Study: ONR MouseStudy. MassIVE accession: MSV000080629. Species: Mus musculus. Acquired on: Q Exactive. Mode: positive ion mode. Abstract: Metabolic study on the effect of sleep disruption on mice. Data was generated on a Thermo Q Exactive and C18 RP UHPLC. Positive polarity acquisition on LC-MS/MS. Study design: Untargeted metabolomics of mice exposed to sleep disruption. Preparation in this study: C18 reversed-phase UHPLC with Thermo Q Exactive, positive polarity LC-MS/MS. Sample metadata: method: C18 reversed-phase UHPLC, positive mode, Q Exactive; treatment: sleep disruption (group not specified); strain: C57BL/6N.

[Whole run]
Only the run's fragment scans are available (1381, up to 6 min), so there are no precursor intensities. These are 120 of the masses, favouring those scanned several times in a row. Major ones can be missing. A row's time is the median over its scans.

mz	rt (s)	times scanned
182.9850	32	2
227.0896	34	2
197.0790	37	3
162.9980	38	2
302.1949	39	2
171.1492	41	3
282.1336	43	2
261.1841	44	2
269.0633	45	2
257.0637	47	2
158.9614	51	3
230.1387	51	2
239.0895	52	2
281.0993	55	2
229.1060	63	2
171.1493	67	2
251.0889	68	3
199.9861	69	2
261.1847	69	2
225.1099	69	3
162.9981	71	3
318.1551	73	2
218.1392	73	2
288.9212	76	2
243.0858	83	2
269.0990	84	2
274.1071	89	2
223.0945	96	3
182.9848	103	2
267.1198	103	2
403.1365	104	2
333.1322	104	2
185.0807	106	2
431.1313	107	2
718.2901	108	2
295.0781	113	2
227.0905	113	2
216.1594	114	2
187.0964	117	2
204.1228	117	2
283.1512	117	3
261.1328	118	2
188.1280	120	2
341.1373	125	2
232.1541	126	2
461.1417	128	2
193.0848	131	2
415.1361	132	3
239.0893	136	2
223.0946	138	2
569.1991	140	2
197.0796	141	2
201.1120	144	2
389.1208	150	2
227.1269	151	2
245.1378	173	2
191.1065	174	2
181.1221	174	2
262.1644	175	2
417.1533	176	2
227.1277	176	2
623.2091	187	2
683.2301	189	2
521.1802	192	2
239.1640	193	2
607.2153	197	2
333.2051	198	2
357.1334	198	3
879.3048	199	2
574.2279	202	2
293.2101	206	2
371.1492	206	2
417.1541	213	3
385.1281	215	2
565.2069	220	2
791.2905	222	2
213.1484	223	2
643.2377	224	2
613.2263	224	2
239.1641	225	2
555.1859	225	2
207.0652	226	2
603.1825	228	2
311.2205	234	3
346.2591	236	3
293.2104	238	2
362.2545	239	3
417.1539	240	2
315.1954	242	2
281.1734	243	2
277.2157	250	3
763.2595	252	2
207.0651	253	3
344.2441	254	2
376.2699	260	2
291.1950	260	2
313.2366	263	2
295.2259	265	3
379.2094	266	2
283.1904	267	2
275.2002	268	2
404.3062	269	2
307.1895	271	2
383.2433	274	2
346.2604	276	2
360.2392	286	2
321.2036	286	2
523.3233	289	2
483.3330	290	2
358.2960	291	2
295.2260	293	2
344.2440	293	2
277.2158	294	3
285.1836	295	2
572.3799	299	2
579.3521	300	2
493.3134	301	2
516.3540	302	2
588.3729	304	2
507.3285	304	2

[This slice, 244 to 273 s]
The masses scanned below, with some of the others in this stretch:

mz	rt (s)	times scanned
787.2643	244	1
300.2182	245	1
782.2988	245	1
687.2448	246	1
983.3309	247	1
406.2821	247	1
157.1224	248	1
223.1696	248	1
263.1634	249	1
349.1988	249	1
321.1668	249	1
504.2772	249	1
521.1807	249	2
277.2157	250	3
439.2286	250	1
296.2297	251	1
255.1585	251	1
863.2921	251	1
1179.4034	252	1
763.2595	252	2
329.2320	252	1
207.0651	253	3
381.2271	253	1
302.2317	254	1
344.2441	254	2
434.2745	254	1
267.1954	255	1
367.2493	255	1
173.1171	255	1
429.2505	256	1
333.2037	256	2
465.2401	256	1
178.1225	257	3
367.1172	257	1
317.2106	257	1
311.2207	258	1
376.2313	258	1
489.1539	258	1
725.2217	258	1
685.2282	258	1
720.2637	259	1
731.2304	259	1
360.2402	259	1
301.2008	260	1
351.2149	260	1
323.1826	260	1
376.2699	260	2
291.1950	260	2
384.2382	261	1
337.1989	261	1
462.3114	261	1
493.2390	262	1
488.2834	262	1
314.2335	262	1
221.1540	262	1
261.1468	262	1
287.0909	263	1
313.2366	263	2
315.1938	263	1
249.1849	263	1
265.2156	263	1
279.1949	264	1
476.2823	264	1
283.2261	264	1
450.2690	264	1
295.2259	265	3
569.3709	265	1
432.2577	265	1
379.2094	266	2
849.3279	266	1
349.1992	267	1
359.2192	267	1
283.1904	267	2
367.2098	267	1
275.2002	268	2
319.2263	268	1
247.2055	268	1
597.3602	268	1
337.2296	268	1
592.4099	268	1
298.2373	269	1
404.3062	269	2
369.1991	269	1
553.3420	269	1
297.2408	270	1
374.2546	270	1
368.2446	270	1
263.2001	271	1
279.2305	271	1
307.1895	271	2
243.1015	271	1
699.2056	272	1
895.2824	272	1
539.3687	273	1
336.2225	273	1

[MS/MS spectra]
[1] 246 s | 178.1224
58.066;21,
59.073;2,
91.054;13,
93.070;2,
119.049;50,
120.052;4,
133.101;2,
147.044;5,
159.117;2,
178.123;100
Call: The ion is C11H16NO+.
Structure candidates for C11H16NO [M]+, most likely first: (2-formylphenyl)methyl-trimethylazanium, C[N+](C)(C)Cc1ccccc1C=O 0.16; trimethyl(phenacyl)azanium, C[N+](C)(C)CC(=O)c1ccccc1 0.09; (3-formylphenyl)methyl-trimethylazanium, C[N+](C)(C)Cc1cccc(C=O)c1 0.06; something else 0.69
Annotated peaks: 178.123 C11H16NO+ (precursor); 119.049 C8H7O+ (C3H9N lost); 91.054 C7H7+ (C4H9NO lost); 58.066 C3H8N+

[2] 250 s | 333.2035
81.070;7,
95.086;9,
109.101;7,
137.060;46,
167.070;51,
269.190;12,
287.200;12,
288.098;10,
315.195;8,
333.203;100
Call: Likely formula C20H28O4 ([M+H]+, ion C20H29O4+).
Annotated peaks: 333.203 C20H29O4+ (precursor); 315.195 C20H27O3+ (H2O lost); 287.200 C19H27O2+ (CH2O2 lost); 269.190 C19H25O+ (CH2O2 + H2O lost); 167.070 C9H11O3+; 137.060 C8H9O2+; 109.101 C8H13+; 95.086 C7H11+; 81.070 C6H9+

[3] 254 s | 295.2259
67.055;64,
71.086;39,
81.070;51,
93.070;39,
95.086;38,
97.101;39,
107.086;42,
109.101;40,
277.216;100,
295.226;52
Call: The ion is C18H31O3+.
Annotated peaks: 295.226 C18H31O3+ (precursor); 277.216 C18H29O2+ (H2O lost); 109.101 C8H13+; 107.086 C8H11+; 97.101 C7H13+; 95.086 C7H11+; 93.070 C7H9+; 81.070 C6H9+; 71.086 C5H11+; 67.055 C5H7+

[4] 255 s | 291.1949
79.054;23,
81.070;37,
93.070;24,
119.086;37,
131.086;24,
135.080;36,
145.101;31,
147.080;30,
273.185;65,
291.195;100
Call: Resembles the [M+H-2H2O]+ spectrum of FA 18:2;O3 (m/z 293.2111); the precursor differs by -H2. That gives C18H27O3+. The formula is firmer than the structure.
Annotated peaks: 291.195 C18H27O3+ (precursor); 273.185 C18H25O2+ (H2O lost); 147.080 C10H11O+; 145.101 C11H13+; 135.080 C9H11O+; 131.086 C10H11+; 119.086 C9H11+; 93.070 C7H9+; 81.070 C6H9+; 79.054 C6H7+

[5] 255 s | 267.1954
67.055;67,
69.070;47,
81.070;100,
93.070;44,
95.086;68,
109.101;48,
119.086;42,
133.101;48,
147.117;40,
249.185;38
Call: The ion is C16H27O3+.
Annotated peaks: 249.185 C16H25O2+ (H2O lost); 147.117 C11H15+; 133.101 C10H13+; 119.086 C9H11+; 109.101 C8H13+; 95.086 C7H11+; 93.070 C7H9+; 81.070 C6H9+; 69.070 C5H9+; 67.055 C5H7+

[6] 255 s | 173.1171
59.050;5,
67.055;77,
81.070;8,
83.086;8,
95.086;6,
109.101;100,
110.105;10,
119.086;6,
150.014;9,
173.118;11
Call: The ion is C9H17O3+.
Annotated peaks: 173.118 C9H17O3+ (precursor); 119.086 C9H11+ (3 H2O lost); 109.101 C8H13+ (CH2O2 + H2O lost); 95.086 C7H11+ (C2H6O3 lost); 83.086 C6H11+ (C3H6O3 lost); 81.070 C6H9+ (C3H8O3 lost); 67.055 C5H7+; 59.050 C3H7O+

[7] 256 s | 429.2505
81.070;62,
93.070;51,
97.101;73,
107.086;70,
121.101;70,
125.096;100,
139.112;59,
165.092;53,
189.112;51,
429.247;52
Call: The ion is C22H37O8+.
Annotated peaks: 429.247 C22H37O8+ (precursor); 189.112 C9H17O4+; 165.092 C10H13O2+; 139.112 C9H15O+; 125.096 C8H13O+; 121.101 C9H13+; 107.086 C8H11+; 97.101 C7H13+; 93.070 C7H9+; 81.070 C6H9+

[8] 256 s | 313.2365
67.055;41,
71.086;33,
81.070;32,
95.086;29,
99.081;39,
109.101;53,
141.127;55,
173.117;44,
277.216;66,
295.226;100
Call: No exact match. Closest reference: FA 18:2;O3 ([M+H-H2O]+ 311.2217), shifted by +2.0157 (+H2). That gives C18H33O4+. The scaffold is a hypothesis.
Annotated peaks: 295.226 C18H31O3+ (H2O lost); 277.216 C18H29O2+ (2 H2O lost); 109.101 C8H13+; 99.081 C6H11O+; 95.086 C7H11+; 81.070 C6H9+; 71.086 C5H11+; 67.055 C5H7+

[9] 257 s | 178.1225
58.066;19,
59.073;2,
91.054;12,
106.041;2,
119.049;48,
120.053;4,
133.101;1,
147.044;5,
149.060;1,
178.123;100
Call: The ion is C11H16NO+.
Structure candidates for C11H16NO [M]+, most likely first: (2-formylphenyl)methyl-trimethylazanium, C[N+](C)(C)Cc1ccccc1C=O 0.16; trimethyl(phenacyl)azanium, C[N+](C)(C)CC(=O)c1ccccc1 0.09; (3-formylphenyl)methyl-trimethylazanium, C[N+](C)(C)Cc1cccc(C=O)c1 0.06; something else 0.69
Annotated peaks: 178.123 C11H16NO+ (precursor); 119.049 C8H7O+ (C3H9N lost); 91.054 C7H7+ (C4H9NO lost); 58.066 C3H8N+

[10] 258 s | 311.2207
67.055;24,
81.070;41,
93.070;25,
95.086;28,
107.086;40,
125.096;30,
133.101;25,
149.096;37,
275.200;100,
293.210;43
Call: The ion is C18H31O4+. Class: Fatty Acyls.
Annotated peaks: 293.210 C18H29O3+ (H2O lost); 275.200 C18H27O2+ (2 H2O lost); 149.096 C10H13O+; 133.101 C10H13+; 125.096 C8H13O+; 107.086 C8H11+; 95.086 C7H11+; 93.070 C7H9+; 81.070 C6H9+; 67.055 C5H7+

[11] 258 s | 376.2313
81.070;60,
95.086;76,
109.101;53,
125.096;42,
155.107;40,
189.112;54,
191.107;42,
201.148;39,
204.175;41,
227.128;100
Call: Candidate ion formulas, none certain: C18H34NO7+ 0.51; C16H35NNaO7+ 0.48. Under C18H34NO7+: fragment formulas: 227.128 C12H19O4+, 204.175 C14H22N+, 201.148 C11H21O3+, 191.107 C12H15O2+, 189.112 C9H17O4+, 155.107 C9H15O2+, 125.096 C8H13O+, 109.101 C8H13+, 95.086 C7H11+, 81.070 C6H9+.

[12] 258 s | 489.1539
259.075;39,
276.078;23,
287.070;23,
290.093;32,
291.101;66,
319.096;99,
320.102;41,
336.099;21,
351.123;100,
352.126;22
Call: Likely formula C28H24O8 ([M+H]+, ion C28H25O8+).
Annotated peaks: 351.123 C21H19O5+; 336.099 C20H16O5+•; 319.096 C20H15O4+; 291.101 C19H15O3+; 290.093 C19H14O3+•; 287.070 C19H11O3+; 276.078 C18H12O3+•; 259.075 C18H11O2+

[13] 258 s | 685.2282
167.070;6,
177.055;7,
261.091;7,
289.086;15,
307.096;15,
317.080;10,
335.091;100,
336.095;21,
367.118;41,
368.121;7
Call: Candidate ion formulas, none certain: C38H37O12+ 0.19.

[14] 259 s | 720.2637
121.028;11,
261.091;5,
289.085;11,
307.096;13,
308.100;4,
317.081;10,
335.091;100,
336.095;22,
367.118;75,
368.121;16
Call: Candidate ion formulas, none certain: C38H42NO13+ 0.16.

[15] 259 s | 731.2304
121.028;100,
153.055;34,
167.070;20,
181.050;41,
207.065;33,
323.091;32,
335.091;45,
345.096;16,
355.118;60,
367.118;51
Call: Candidate ion formulas, none certain: C39H39O14+ 0.15.

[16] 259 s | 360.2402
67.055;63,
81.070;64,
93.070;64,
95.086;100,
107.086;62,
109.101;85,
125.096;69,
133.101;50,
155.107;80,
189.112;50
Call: Likely formula C18H30O6 ([M+NH4]+, ion C18H34NO6+).
Annotated peaks: 189.112 C9H17O4+; 155.107 C9H15O2+; 133.101 C10H13+; 125.096 C8H13O+; 109.101 C8H13+; 107.086 C8H11+; 95.086 C7H11+; 93.070 C7H9+; 81.070 C6H9+; 67.055 C5H7+

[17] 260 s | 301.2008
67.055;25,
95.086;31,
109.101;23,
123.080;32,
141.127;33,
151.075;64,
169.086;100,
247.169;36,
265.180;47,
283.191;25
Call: The ion is C16H29O5+.
Annotated peaks: 283.191 C16H27O4+ (H2O lost); 265.180 C16H25O3+ (2 H2O lost); 247.169 C16H23O2+ (3 H2O lost); 169.086 C9H13O3+; 151.075 C9H11O2+; 141.127 C9H17O+; 123.080 C8H11O+; 109.101 C8H13+; 95.086 C7H11+; 67.055 C5H7+

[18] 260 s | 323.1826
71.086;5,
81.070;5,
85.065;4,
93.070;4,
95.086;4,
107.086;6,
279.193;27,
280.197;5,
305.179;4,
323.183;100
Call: Tentative composition C16H28NaO5+.
Annotated peaks: 323.183 C16H28NaO5+ (precursor); 279.193 C15H28NaO3+ (CO2 lost); 107.086 C8H11+; 95.086 C7H11+; 93.070 C7H9+; 85.065 C5H9O+; 81.070 C6H9+; 71.086 C5H11+

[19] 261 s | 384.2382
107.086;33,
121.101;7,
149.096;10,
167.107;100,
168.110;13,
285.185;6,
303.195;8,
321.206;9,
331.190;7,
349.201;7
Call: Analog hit: 9-hydroxy-7-(2-hydroxypropan-2-yl)-1,4a-dimethyl-2,3,4,9,10,10a-hexahydrophenanthrene-1-carboxylic acid | CC(C)(O)c1ccc2c(c1)C(O)CC1C(C)(C(=O)O)CCCC21C | [M+NH4]+ | delta +34.0055 | +H2O2. So [M+NH4]+ of C20H30O6. The formula is firmer than the structure.
Annotated peaks: 349.201 C20H29O5+ (H2O + NH3 lost); 331.190 C20H27O4+ (2 H2O + NH3 lost); 321.206 C19H29O4+ (CH5NO2 lost); 303.195 C19H27O3+; 285.185 C19H25O2+; 167.107 C10H15O2+; 149.096 C10H13O+; 121.101 C9H13+; 107.086 C8H11+

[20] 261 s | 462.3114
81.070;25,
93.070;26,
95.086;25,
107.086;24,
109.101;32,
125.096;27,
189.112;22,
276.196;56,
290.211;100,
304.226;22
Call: Low-mass fragments fit 109.101 C8H13+, 107.086 C8H11+, 95.086 C7H11+, 93.070 C7H9+, 81.070 C6H9+.

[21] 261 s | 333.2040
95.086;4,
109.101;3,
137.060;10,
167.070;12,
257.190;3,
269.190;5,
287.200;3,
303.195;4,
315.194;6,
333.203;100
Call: Likely formula C20H28O4 ([M+H]+, ion C20H29O4+).
Annotated peaks: 333.203 C20H29O4+ (precursor); 315.194 C20H27O3+ (H2O lost); 303.195 C19H27O3+ (CH2O lost); 287.200 C19H27O2+ (CH2O2 lost); 269.190 C19H25O+ (CH2O2 + H2O lost); 257.190 C18H25O+ (C2H4O3 lost); 167.070 C9H11O3+; 137.060 C8H9O2+; 109.101 C8H13+; 95.086 C7H11+

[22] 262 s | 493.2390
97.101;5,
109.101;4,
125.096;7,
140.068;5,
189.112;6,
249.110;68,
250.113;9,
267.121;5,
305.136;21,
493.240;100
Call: Likely formula C24H38O9 ([M+Na]+, ion C24H38NaO9+).
Annotated peaks: 493.240 C24H38NaO9+ (precursor); 305.136 C15H22NaO5+; 267.121 C12H20NaO5+; 249.110 C12H18NaO4+; 189.112 C9H17O4+; 125.096 C8H13O+; 109.101 C8H13+; 97.101 C7H13+

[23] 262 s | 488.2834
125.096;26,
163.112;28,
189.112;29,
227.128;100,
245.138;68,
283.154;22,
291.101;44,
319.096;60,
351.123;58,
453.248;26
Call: Appears at about the same time as scan 22, and together they fit one molecule, C24H38O9, as [M+Na]+ there and [M+NH4]+ here. That would make the ion C24H42NO9+.
Annotated peaks: 453.248 C24H37O8+ (H2O + NH3 lost); 283.154 C15H23O5+; 245.138 C12H21O5+; 227.128 C12H19O4+; 189.112 C9H17O4+; 163.112 C11H15O+; 125.096 C8H13O+

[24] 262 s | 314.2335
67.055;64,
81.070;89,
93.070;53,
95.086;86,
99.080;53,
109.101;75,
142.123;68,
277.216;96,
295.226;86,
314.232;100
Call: Tentative composition C17H32NO4+. The call may need more than this one scan.
Annotated peaks: 314.232 C17H32NO4+ (precursor); 142.123 C8H16NO+; 109.101 C8H13+; 99.080 C6H11O+; 95.086 C7H11+; 93.070 C7H9+; 81.070 C6H9+; 67.055 C5H7+

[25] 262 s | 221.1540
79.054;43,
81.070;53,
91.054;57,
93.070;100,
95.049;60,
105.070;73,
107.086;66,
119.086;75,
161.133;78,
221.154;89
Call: The ion is C14H21O2+.
Annotated peaks: 221.154 C14H21O2+ (precursor); 161.133 C12H17+ (C2H4O2 lost); 119.086 C9H11+; 107.086 C8H11+; 105.070 C8H9+; 95.049 C6H7O+; 93.070 C7H9+; 91.054 C7H7+; 81.070 C6H9+; 79.054 C6H7+

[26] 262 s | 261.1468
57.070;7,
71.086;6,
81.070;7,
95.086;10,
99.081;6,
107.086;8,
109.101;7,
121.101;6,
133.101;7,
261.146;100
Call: Candidate ion formulas, none certain: C16H21O3+ 0.82. Under C16H21O3+: assigned ions: 133.101 C10H13+, 121.101 C9H13+, 109.101 C8H13+, 107.086 C8H11+, 99.081 C6H11O+, 95.086 C7H11+, 81.070 C6H9+, 71.086 C5H11+, 57.070 C4H9+.

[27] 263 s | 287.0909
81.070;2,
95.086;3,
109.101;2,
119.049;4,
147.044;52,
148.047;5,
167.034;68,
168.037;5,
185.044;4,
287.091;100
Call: C16H14O5, [M+H]+: Sakuranetin or an isomer (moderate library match). COc1cc(O)c2c(c1)OC(c1ccc(O)cc1)CC2=O. Compound class: Phenylpropanoids and polyketides > Flavonoids.
Annotated peaks: 287.091 C16H15O5+ (precursor); 167.034 C8H7O4+; 147.044 C9H7O2+; 119.049 C8H7O+

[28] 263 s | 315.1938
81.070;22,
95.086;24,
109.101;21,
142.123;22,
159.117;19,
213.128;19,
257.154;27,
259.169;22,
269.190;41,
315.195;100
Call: The ion is C20H27O3+.
Structure candidates for C20H28O4 [M+H-H2O]+, most likely first: Gibberellin A12, C=C1CC23CC1CCC2C1(C)CCCC(C)(C(=O)O)C1C3C(=O)O 0.07; CC(C)(O)c1ccc2c(c1)C(O)CC1C(C)(C(=O)O)CCCC21C 0.04; something else 0.89
Annotated peaks: 315.195 C20H27O3+ (precursor); 269.190 C19H25O+ (CH2O2 lost); 259.169 C17H23O2+ (C3H4O lost); 257.154 C17H21O2+ (C3H6O lost); 213.128 C15H17O+; 159.117 C12H15+; 109.101 C8H13+; 95.086 C7H11+; 81.070 C6H9+

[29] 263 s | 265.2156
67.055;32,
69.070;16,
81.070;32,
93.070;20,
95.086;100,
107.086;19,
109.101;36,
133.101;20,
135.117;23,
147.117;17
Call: The ion is C17H29O2+. Class: Fatty Acyls.
Annotated peaks: 147.117 C11H15+; 135.117 C10H15+; 133.101 C10H13+; 109.101 C8H13+; 107.086 C8H11+; 95.086 C7H11+; 93.070 C7H9+; 81.070 C6H9+; 69.070 C5H9+; 67.055 C5H7+

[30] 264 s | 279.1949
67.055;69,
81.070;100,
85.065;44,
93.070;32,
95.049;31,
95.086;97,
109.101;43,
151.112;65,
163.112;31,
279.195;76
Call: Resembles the [M+H]+ spectrum of FA 18:4 (m/z 277.2162); the precursor differs by +O -CH2. Likely C17H26O3, observed as [M+H]+. The scaffold is a hypothesis.
Annotated peaks: 279.195 C17H27O3+ (precursor); 163.112 C11H15O+; 151.112 C10H15O+; 109.101 C8H13+; 95.086 C7H11+; 95.049 C6H7O+; 93.070 C7H9+; 85.065 C5H9O+; 81.070 C6H9+; 67.055 C5H7+

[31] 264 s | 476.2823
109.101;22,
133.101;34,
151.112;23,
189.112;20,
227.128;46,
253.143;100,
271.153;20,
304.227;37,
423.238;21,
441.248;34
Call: Precursor loses H2O + NH3 to 441.248. Low-mass fragments fit 133.101 C10H13+, 109.101 C8H13+.

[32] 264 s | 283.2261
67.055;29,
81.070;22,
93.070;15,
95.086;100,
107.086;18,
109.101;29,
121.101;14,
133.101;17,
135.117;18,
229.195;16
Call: The ion is C17H31O3+.
Annotated peaks: 229.195 C17H25+ (3 H2O lost); 135.117 C10H15+; 133.101 C10H13+; 121.101 C9H13+; 109.101 C8H13+; 107.086 C8H11+; 95.086 C7H11+; 93.070 C7H9+; 81.070 C6H9+; 67.055 C5H7+

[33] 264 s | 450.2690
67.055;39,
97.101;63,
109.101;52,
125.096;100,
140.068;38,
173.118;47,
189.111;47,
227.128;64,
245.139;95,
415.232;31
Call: Tentative composition C21H40NO9+.
Annotated peaks: 415.232 C21H35O8+ (H2O + NH3 lost); 245.139 C12H21O5+; 227.128 C12H19O4+; 173.118 C9H17O3+; 125.096 C8H13O+; 109.101 C8H13+; 97.101 C7H13+; 67.055 C5H7+

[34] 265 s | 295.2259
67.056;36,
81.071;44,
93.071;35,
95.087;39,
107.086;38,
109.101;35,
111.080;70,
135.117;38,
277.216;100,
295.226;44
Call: The ion is C18H31O3+.
Annotated peaks: 295.226 C18H31O3+ (precursor); 277.216 C18H29O2+ (H2O lost); 135.117 C10H15+; 111.080 C7H11O+; 109.101 C8H13+; 107.086 C8H11+

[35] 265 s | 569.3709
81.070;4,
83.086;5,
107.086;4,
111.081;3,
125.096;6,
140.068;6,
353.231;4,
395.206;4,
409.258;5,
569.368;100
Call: Low-mass fragments fit 107.086 C8H11+, 83.086 C6H11+, 81.070 C6H9+.

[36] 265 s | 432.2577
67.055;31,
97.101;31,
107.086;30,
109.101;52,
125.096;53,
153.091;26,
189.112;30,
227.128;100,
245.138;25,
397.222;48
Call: The ion is C21H38NO8+. Another ion of the same compound would help confirm this.
Annotated peaks: 397.222 C21H33O7+ (H2O + NH3 lost); 245.138 C12H21O5+; 227.128 C12H19O4+; 189.112 C9H17O4+; 153.091 C9H13O2+; 125.096 C8H13O+; 109.101 C8H13+; 107.086 C8H11+; 97.101 C7H13+; 67.055 C5H7+

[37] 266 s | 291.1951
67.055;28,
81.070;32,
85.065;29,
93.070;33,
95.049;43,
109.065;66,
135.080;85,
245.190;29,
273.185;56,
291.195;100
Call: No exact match. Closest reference: FA 18:2;O3 ([M+H-2H2O]+ 293.2111), shifted by -2.0157 (-H2). Ion formula C18H27O3+. The scaffold is a hypothesis.
Annotated peaks: 291.195 C18H27O3+ (precursor); 273.185 C18H25O2+ (H2O lost); 245.190 C17H25O+ (CH2O2 lost); 135.080 C9H11O+; 109.065 C7H9O+; 95.049 C6H7O+; 93.070 C7H9+; 81.070 C6H9+; 67.055 C5H7+

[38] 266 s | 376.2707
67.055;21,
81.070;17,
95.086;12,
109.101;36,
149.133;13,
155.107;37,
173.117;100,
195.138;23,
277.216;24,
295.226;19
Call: Likely formula C19H34O6 ([M+NH4]+, ion C19H38NO6+).
Annotated peaks: 295.226 C18H31O3+; 277.216 C18H29O2+; 195.138 C12H19O2+; 173.117 C9H17O3+; 155.107 C9H15O2+; 149.133 C11H17+; 109.101 C8H13+; 95.086 C7H11+; 81.070 C6H9+; 67.055 C5H7+

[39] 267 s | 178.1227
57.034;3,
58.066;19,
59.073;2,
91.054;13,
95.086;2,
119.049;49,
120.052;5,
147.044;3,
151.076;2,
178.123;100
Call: The ion is C11H16NO+.
Structure candidates for C11H16NO [M]+, most likely first: (3-formylphenyl)methyl-trimethylazanium, C[N+](C)(C)Cc1cccc(C=O)c1 0.34; (2-formylphenyl)methyl-trimethylazanium, C[N+](C)(C)Cc1ccccc1C=O 0.27; trimethyl(phenacyl)azanium, C[N+](C)(C)CC(=O)c1ccccc1 0.16; (4-formylphenyl)methyl-trimethylazanium, C[N+](C)(C)Cc1ccc(C=O)cc1 0.04; something else 0.19
Annotated peaks: 178.123 C11H16NO+ (precursor); 119.049 C8H7O+ (C3H9N lost); 91.054 C7H7+ (C4H9NO lost); 58.066 C3H8N+; 57.034 C3H5O+

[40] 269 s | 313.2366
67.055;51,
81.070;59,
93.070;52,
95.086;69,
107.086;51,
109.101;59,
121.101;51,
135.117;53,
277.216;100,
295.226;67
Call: The ion is C18H33O4+.
Annotated peaks: 295.226 C18H31O3+ (H2O lost); 277.216 C18H29O2+ (2 H2O lost); 135.117 C10H15+; 121.101 C9H13+; 109.101 C8H13+; 107.086 C8H11+; 95.086 C7H11+; 93.070 C7H9+; 81.070 C6H9+; 67.055 C5H7+

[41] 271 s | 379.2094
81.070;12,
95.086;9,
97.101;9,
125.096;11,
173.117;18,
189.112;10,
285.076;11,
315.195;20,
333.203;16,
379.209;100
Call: Likely formula C19H32O6 ([M+Na]+, ion C19H32NaO6+). Another ion of the same compound would help confirm this.
Annotated peaks: 379.209 C19H32NaO6+ (precursor); 333.203 C18H30NaO4+ (CH2O2 lost); 315.195 C18H28NaO3+ (CH2O2 + H2O lost); 189.112 C9H17O4+; 173.117 C9H17O3+; 125.096 C8H13O+; 97.101 C7H13+; 95.086 C7H11+; 81.070 C6H9+

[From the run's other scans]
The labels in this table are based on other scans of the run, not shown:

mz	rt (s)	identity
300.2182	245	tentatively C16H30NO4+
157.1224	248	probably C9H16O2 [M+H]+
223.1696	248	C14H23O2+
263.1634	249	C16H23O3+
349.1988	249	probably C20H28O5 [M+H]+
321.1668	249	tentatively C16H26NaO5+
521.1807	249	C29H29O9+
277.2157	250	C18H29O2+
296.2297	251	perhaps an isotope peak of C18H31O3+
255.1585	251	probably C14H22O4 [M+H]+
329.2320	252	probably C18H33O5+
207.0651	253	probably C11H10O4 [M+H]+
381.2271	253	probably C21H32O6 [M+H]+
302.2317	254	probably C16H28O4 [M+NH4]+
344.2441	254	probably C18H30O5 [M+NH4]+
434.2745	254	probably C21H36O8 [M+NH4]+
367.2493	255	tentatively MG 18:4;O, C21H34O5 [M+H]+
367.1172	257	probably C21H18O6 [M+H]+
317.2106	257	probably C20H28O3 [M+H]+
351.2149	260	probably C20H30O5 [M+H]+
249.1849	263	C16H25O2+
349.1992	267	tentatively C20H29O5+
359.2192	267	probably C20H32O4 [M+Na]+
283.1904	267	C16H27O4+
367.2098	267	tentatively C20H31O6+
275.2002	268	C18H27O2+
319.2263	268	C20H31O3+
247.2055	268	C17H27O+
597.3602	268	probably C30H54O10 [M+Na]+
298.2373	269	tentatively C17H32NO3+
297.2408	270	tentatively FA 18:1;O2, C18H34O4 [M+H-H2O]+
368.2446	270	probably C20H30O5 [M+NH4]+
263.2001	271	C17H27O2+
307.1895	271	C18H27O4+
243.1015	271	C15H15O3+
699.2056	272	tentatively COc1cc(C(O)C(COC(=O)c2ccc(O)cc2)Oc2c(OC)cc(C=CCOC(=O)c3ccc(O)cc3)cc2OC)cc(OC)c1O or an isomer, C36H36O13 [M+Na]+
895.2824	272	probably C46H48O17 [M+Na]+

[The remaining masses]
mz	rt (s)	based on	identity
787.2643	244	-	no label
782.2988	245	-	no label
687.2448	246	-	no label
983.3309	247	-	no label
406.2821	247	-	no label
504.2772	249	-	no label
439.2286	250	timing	probably [M+Na]+ of the molecule that gives 434.2745 (C21H36O8)
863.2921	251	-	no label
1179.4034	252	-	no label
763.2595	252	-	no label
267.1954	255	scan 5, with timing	probably [M+H-H2O]+ of the molecule that gives 302.2317 (C16H28O4)
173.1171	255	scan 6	C9H17O3+
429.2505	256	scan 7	C22H37O8+
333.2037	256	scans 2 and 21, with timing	probably [M+H-H2O]+ of the molecule that gives 351.2149 (C20H30O5)
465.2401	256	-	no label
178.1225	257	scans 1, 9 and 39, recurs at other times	C11H16NO+ (perhaps background, or a peak's tail)
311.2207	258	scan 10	C18H31O4+
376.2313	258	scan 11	no label
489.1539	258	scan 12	probably C28H24O8 [M+H]+
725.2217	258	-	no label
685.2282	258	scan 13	no label
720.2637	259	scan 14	no label
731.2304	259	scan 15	no label
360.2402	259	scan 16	probably C18H30O6 [M+NH4]+
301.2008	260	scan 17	C16H29O5+
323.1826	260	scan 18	tentatively C16H28NaO5+
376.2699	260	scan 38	probably C19H34O6 [M+NH4]+
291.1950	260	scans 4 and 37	C18H27O3+
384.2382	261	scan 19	probably C20H30O6 [M+NH4]+
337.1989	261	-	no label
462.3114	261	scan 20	no label
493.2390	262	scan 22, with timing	probably [M+Na]+ of the molecule that gives 488.2834 (C24H38O9)
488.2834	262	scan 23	probably C24H38O9 [M+NH4]+
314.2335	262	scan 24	tentatively C17H32NO4+
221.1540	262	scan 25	C14H21O2+
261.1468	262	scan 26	no label
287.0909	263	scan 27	tentatively Sakuranetin or an isomer, C16H14O5 [M+H]+
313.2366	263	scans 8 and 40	C18H33O4+
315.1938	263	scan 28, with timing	probably [M+H-2H2O]+ of the molecule that gives 351.2149 (C20H30O5)
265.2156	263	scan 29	C17H29O2+
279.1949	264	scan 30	probably C17H26O3 [M+H]+
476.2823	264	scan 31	no label
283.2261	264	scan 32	C17H31O3+
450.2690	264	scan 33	tentatively C21H40NO9+
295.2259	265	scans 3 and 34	C18H31O3+
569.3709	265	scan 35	no label
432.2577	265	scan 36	probably C21H38NO8+
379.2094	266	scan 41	probably C19H32O6 [M+Na]+
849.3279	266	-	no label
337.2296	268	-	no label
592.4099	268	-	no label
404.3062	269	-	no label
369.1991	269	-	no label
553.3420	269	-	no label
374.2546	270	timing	probably [M+NH4]+ of the molecule that gives 379.2094 (C19H32O6)
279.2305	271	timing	probably [M+H-2H2O]+ of the molecule that gives 297.2408 (tentatively FA 18:1;O2)
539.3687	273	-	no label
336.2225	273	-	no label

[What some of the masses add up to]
- At 254 s, 2 masses probably come from one molecule, C16H28O4: 302.2317 [M+NH4]+ and 267.1954 [M+H-H2O]+.
- At 254 s, 2 masses probably come from one molecule, C21H36O8: 434.2745 [M+NH4]+ and 439.2286 [M+Na]+.
- At 260 s, 3 masses probably come from one molecule, C20H30O5: 351.2149 [M+H]+, 333.2037 [M+H-H2O]+ and 315.1938 [M+H-2H2O]+.
- At 262 s, 2 masses probably come from one molecule, C24H38O9: 488.2834 [M+NH4]+ and 493.2390 [M+Na]+.
- At 266 s, 2 masses probably come from one molecule, C19H32O6: 379.2094 [M+Na]+ and 374.2546 [M+NH4]+.
- At 270 s, 2 masses probably come from one molecule, tentatively FA 18:1;O2 (C18H34O4): 297.2408 [M+H-H2O]+ and 279.2305 [M+H-2H2O]+.